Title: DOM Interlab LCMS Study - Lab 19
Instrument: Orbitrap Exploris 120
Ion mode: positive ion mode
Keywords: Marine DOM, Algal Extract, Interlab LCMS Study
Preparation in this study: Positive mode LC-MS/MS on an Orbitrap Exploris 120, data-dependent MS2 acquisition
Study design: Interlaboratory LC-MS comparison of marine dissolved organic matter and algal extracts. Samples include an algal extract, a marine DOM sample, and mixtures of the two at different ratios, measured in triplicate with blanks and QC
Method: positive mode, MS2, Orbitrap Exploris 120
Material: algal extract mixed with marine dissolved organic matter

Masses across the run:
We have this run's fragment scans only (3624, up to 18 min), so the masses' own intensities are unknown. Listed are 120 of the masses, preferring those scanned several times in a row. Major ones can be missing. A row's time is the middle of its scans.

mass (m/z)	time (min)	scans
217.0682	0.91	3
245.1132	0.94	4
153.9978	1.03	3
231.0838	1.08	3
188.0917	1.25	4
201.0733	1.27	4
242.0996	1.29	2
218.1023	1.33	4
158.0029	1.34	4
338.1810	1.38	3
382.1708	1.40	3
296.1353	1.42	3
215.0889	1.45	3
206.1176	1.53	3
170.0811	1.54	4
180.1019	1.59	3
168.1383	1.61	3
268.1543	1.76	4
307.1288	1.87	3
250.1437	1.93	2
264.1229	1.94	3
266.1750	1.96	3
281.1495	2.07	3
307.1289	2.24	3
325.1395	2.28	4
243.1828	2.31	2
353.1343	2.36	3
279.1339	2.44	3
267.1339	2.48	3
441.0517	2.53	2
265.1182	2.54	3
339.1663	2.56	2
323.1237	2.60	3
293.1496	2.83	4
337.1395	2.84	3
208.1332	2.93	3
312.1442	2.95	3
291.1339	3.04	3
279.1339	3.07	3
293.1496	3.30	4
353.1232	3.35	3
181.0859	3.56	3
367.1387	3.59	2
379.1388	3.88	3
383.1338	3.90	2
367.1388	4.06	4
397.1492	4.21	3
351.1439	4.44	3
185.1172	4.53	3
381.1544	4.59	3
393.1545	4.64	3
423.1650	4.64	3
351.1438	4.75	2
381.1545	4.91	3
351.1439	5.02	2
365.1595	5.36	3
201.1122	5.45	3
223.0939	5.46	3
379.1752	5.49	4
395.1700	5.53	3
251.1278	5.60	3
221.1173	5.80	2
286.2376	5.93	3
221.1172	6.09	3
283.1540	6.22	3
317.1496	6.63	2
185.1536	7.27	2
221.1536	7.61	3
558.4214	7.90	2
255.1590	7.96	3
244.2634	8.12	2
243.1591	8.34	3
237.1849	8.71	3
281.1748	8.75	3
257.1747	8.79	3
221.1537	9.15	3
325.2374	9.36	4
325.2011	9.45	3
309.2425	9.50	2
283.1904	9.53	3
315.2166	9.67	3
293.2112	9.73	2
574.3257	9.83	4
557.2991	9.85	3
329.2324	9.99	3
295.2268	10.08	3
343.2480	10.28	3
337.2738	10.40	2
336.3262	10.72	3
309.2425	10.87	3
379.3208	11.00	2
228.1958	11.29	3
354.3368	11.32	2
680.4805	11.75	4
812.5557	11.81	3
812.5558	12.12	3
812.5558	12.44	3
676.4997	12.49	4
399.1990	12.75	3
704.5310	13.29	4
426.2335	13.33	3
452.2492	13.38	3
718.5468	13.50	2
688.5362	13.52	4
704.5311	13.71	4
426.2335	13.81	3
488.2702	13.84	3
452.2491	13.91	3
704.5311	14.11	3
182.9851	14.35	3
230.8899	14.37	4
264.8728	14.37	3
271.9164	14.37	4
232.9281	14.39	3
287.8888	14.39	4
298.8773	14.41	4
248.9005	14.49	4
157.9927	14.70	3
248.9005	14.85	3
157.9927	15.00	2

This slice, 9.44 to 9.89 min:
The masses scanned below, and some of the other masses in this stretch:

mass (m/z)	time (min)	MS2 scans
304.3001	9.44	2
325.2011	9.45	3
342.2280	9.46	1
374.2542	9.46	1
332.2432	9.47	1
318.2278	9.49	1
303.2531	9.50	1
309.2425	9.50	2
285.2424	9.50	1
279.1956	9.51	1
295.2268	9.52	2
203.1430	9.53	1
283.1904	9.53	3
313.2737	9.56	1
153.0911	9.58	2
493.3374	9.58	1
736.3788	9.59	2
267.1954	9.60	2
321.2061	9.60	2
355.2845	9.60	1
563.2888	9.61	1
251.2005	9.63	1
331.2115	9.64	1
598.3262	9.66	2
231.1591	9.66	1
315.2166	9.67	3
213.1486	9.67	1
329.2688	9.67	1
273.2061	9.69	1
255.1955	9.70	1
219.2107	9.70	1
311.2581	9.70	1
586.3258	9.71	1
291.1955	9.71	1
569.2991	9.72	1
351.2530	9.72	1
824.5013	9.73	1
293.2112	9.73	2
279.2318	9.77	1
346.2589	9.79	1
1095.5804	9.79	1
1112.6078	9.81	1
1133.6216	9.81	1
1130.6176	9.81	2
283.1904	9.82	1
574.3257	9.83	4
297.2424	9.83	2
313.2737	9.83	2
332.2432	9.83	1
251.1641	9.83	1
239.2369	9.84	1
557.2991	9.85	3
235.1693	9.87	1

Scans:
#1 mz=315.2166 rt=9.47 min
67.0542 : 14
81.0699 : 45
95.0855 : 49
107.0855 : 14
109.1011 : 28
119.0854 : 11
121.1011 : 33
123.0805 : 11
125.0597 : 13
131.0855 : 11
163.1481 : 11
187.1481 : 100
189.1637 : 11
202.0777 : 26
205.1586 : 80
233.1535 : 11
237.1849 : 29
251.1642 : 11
Likely formula C17H30O5 ([M+H]+, ion C17H31O5+).

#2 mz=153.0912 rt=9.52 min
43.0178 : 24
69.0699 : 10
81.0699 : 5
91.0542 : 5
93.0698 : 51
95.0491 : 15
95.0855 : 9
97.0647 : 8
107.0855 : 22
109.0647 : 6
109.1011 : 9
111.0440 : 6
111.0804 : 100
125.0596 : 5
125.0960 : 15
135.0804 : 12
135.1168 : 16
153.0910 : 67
The ion is C9H13O2+.

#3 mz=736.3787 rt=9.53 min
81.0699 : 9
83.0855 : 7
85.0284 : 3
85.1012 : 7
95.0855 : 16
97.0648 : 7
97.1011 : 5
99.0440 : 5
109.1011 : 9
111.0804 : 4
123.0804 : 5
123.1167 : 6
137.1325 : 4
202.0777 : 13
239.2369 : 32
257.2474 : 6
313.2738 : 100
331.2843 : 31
Level 4: C29H56F2N5O14+.

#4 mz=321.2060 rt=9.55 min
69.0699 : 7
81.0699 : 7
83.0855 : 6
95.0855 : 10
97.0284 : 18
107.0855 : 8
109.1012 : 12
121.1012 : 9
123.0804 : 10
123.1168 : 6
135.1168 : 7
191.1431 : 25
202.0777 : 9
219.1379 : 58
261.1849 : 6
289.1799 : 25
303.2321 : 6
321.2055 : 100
Likely formula C19H28O4 ([M+H]+, ion C19H29O4+).

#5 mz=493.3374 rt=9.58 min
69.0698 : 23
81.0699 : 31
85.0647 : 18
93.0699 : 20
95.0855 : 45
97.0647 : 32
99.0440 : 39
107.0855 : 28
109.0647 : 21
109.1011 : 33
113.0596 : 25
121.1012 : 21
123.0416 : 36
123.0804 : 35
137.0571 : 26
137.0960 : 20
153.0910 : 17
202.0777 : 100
Small ions: 109.1011 C8H13+, 99.0440 C5H7O2+, 97.0647 C6H9O+, 95.0855 C7H11+, 81.0699 C6H9+.

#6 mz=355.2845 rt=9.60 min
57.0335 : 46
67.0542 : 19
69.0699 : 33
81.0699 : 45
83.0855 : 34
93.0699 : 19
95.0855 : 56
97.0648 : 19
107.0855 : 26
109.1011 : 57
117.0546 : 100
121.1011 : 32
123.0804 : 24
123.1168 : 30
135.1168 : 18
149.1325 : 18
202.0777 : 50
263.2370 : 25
Likely formula C21H38O4 ([M+H]+, ion C21H39O4+).

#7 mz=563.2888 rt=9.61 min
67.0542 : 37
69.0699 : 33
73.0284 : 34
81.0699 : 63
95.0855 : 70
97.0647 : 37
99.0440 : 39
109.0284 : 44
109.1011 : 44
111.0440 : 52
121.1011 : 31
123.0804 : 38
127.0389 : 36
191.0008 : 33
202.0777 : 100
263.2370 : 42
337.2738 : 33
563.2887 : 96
Small ions: 111.0440 C6H7O2+, 109.1011 C8H13+, 109.0284 C6H5O2+, 95.0855 C7H11+, 81.0699 C6H9+. Tentative formulas, best first: C27H47O10S+, score 0.80. The first would be C27H46O10S as [M+H]+.

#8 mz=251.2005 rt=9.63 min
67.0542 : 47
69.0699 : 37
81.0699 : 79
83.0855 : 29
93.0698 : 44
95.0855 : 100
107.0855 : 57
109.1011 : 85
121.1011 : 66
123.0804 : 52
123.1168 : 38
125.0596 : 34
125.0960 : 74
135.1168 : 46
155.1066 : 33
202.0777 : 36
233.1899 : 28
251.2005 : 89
The ion is C16H27O2+.

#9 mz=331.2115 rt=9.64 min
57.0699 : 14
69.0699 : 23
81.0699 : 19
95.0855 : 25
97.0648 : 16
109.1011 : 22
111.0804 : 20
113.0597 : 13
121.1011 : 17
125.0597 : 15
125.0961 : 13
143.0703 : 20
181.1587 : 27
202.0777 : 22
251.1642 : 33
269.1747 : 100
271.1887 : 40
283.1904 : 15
Likely formula C17H30O6 ([M+H]+, ion C17H31O6+).

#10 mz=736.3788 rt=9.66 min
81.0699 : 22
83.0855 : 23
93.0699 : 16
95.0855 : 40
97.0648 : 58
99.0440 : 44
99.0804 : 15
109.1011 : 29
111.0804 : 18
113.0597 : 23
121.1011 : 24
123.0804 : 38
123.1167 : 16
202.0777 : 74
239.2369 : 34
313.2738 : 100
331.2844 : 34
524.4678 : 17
Small ions: 109.1011 C8H13+, 99.0440 C5H7O2+, 97.0648 C6H9O+, 95.0855 C7H11+, 83.0855 C6H11+. Tentative formulas, best first: C38H55N3NaO10+, score 0.36.

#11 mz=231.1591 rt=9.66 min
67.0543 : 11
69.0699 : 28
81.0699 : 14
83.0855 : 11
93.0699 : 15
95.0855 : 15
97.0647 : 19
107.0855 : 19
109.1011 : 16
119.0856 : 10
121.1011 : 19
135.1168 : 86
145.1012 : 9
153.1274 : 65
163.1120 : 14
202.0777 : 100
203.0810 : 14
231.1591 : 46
The ion is C12H23O4+.

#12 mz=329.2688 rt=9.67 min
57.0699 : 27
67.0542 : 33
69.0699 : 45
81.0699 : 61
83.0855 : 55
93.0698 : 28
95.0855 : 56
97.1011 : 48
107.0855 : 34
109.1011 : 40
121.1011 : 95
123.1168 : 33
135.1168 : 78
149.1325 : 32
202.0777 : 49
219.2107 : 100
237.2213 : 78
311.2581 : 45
The ion is C19H37O4+. Likely class: Glycerolipids.

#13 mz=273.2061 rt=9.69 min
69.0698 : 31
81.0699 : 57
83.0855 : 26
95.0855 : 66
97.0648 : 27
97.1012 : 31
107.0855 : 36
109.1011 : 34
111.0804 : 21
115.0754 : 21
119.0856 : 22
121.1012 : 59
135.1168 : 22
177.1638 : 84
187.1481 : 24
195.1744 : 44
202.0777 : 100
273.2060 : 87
Likely formula C15H28O4 ([M+H]+, ion C15H29O4+).

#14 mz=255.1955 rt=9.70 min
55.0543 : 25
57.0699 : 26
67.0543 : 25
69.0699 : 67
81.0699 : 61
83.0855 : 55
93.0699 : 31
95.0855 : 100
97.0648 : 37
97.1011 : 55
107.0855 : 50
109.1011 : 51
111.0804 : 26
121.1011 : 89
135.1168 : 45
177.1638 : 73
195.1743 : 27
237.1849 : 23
Comes out with scan 13, and together they fit one molecule, C15H28O4, as [M+H]+ there and [M+H-H2O]+ here. Losses from the precursor: H2O to 237.1849, C2H4O2 to 195.1743. Tentatively 14-methoxy-14-oxotetradecanoic acid, COC(=O)CCCCCCCCCCCCC(=O)O or a related isomer (C15H28O4, [M+H-H2O]+).
Candidates for C15H28O4 [M+H-H2O]+, with the chance of each:
  14-methoxy-14-oxotetradecanoic acid, COC(=O)CCCCCCCCCCCCC(=O)O: 20%
  something else: 80%

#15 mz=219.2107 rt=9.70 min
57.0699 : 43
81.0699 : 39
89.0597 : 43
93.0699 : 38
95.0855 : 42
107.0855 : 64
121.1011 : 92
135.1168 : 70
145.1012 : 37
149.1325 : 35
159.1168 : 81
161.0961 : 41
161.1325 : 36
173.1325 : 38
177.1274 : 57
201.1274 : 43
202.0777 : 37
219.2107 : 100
The ion is C16H27+. May be an in-source fragment.

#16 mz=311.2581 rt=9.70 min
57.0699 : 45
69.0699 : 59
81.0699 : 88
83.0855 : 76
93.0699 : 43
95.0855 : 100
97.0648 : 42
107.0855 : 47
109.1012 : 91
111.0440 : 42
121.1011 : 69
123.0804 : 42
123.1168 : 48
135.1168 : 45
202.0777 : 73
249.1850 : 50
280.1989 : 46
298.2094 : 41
The ion is C19H35O3+.

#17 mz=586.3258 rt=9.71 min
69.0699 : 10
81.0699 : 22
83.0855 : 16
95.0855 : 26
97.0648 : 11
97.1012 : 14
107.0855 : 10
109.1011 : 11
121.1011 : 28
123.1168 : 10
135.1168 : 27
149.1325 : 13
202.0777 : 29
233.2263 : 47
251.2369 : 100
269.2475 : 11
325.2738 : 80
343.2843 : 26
Small ions: 135.1168 C10H15+, 97.1012 C7H13+, 95.0855 C7H11+, 83.0855 C6H11+, 81.0699 C6H9+. Tentative formulas, best first: C26H52NO11S+, score 0.10.

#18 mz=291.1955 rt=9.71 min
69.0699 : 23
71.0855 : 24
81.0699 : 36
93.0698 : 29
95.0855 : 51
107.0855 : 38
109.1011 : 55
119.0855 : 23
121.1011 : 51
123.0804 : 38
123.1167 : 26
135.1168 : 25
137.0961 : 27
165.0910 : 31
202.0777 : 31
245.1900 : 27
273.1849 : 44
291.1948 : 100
Likely formula C18H26O3 ([M+H]+, ion C18H27O3+).
Candidates for C18H26O3 [M+H]+, with the chance of each:
  15,16-bisnor-13-oxo-8(17),11Elabdadien-19-oic acid, C=C1CCC2C(C)(C(=O)O)CCCC2(C)C1C=CC(C)=O: 13%
  something else: 87%

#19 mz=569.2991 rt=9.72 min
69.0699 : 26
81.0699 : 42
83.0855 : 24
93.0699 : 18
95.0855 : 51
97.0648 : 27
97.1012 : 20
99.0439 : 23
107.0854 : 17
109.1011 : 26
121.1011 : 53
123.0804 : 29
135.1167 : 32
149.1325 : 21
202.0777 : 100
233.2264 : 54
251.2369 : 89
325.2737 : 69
Small ions: 135.1167 C10H15+, 109.1011 C8H13+, 97.0648 C6H9O+, 95.0855 C7H11+, 81.0699 C6H9+.

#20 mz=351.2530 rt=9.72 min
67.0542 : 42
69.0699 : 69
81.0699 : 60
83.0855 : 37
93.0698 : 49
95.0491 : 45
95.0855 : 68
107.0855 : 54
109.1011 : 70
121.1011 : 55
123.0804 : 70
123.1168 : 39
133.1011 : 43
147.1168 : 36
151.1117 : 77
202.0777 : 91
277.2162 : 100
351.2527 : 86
Tentative composition C21H35O4+.

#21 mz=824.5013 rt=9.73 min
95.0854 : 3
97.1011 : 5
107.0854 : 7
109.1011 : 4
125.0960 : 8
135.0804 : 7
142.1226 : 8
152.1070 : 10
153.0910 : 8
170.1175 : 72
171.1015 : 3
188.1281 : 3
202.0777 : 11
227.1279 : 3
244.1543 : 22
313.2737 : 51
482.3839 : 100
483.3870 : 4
Likely formula C40H73NO16 ([M+H]+, ion C40H74NO16+).

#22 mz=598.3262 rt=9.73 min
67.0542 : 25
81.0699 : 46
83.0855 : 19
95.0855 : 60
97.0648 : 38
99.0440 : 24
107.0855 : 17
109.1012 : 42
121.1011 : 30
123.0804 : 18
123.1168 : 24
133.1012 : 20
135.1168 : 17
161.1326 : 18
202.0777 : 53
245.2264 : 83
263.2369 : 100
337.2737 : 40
Tentatively the lipid SQMG 18:2 (C27H48O11S, [M+NH4]+).

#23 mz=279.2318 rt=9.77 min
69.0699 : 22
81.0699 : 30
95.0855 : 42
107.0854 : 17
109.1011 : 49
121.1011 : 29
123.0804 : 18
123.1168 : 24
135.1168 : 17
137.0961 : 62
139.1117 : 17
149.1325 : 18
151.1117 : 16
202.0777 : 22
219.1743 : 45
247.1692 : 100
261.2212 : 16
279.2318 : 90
Losses from the precursor: H2O to 261.2212. The ion is C18H31O2+.

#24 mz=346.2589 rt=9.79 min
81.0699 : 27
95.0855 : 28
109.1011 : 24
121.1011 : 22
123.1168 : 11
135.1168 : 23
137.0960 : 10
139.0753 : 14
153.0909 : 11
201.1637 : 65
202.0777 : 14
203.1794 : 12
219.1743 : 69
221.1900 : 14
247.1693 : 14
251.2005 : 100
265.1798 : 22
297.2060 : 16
The ion is C18H36NO5+.

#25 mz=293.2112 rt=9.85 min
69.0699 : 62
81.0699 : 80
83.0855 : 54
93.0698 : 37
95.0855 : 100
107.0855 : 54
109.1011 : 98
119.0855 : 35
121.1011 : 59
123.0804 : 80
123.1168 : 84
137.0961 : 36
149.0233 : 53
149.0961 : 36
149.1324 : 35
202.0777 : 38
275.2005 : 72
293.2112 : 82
Tentative composition C18H29O3+.

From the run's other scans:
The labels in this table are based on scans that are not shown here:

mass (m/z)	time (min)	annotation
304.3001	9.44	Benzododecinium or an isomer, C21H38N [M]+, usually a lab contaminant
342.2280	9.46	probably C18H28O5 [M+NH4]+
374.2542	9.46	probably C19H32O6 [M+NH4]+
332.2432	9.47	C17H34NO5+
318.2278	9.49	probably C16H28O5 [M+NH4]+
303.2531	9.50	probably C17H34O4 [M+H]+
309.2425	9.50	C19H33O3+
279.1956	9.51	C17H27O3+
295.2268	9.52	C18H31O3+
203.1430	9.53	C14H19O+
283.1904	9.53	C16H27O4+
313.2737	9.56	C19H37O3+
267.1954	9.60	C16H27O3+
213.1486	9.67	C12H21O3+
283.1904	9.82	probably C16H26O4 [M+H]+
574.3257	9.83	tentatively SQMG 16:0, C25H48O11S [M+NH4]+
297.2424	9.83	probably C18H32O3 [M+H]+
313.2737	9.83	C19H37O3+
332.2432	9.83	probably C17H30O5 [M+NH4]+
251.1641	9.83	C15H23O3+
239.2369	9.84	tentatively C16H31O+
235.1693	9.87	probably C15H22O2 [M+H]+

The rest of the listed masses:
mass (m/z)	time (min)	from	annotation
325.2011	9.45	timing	probably [M+H]+ of the molecule that gives 342.2280 (C18H28O5)
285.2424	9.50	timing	probably [M+H-H2O]+ of the molecule that gives 303.2531 (C17H34O4)
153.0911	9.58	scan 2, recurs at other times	C9H13O2+ (perhaps background, or a peak's tail)
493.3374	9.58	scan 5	not assigned
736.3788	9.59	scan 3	C29H56F2N5O14+
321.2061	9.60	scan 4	probably C19H28O4 [M+H]+
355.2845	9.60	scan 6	probably C21H38O4 [M+H]+
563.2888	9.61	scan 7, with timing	probably [M+H-H2O]+ of the molecule that gives 598.3262 (tentatively SQMG 18:2)
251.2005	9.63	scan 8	C16H27O2+
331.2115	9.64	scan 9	probably C17H30O6 [M+H]+
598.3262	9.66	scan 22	tentatively SQMG 18:2, C27H48O11S [M+NH4]+
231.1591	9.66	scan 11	C12H23O4+
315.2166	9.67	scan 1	probably C17H30O5 [M+H]+
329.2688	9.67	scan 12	C19H37O4+
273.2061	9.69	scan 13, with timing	probably [M+H]+ of the molecule that gives 255.1955 (tentatively 14-methoxy-14-oxotetradecanoic acid or an isomer)
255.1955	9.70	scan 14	tentatively 14-methoxy-14-oxotetradecanoic acid or an isomer, C15H28O4 [M+H-H2O]+
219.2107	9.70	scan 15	C16H27+
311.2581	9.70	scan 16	C19H35O3+
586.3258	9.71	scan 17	not assigned
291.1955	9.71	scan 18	probably C18H26O3 [M+H]+
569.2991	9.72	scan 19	not assigned
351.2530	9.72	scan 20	tentatively C21H35O4+
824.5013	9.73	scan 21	probably C40H73NO16 [M+H]+
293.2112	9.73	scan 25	tentatively C18H29O3+
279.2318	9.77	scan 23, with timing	probably [M+H-H2O]+ of the molecule that gives 297.2424 (C18H32O3)
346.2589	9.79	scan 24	C18H36NO5+
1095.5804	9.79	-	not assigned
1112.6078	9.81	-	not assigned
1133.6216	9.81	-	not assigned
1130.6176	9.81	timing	probably [2M+NH4]+ of the molecule that gives 574.3257 (tentatively SQMG 16:0)
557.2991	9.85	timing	probably [M+H]+ of the molecule that gives 574.3257 (tentatively SQMG 16:0)

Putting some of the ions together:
- At 9.46 min, 2 masses probably come from one molecule, C18H28O5: 342.2280 [M+NH4]+ and 325.2011 [M+H]+.
- At 9.50 min, 2 masses probably come from one molecule, C17H34O4: 303.2531 [M+H]+ and 285.2424 [M+H-H2O]+.
- At 9.66 min, 2 masses probably come from one molecule, tentatively SQMG 18:2 (C27H48O11S): 598.3262 [M+NH4]+ and 563.2888 [M+H-H2O]+.
- At 9.70 min, 2 masses probably come from one molecule, tentatively 14-methoxy-14-oxotetradecanoic acid or an isomer (C15H28O4): 255.1955 [M+H-H2O]+ and 273.2061 [M+H]+.
- At 9.83 min, 3 masses probably come from one molecule, tentatively SQMG 16:0 (C25H48O11S): 574.3257 [M+NH4]+, 557.2991 [M+H]+ and 1130.6176 [2M+NH4]+.
- At 9.83 min, 2 masses probably come from one molecule, C18H32O3: 297.2424 [M+H]+ and 279.2318 [M+H-H2O]+.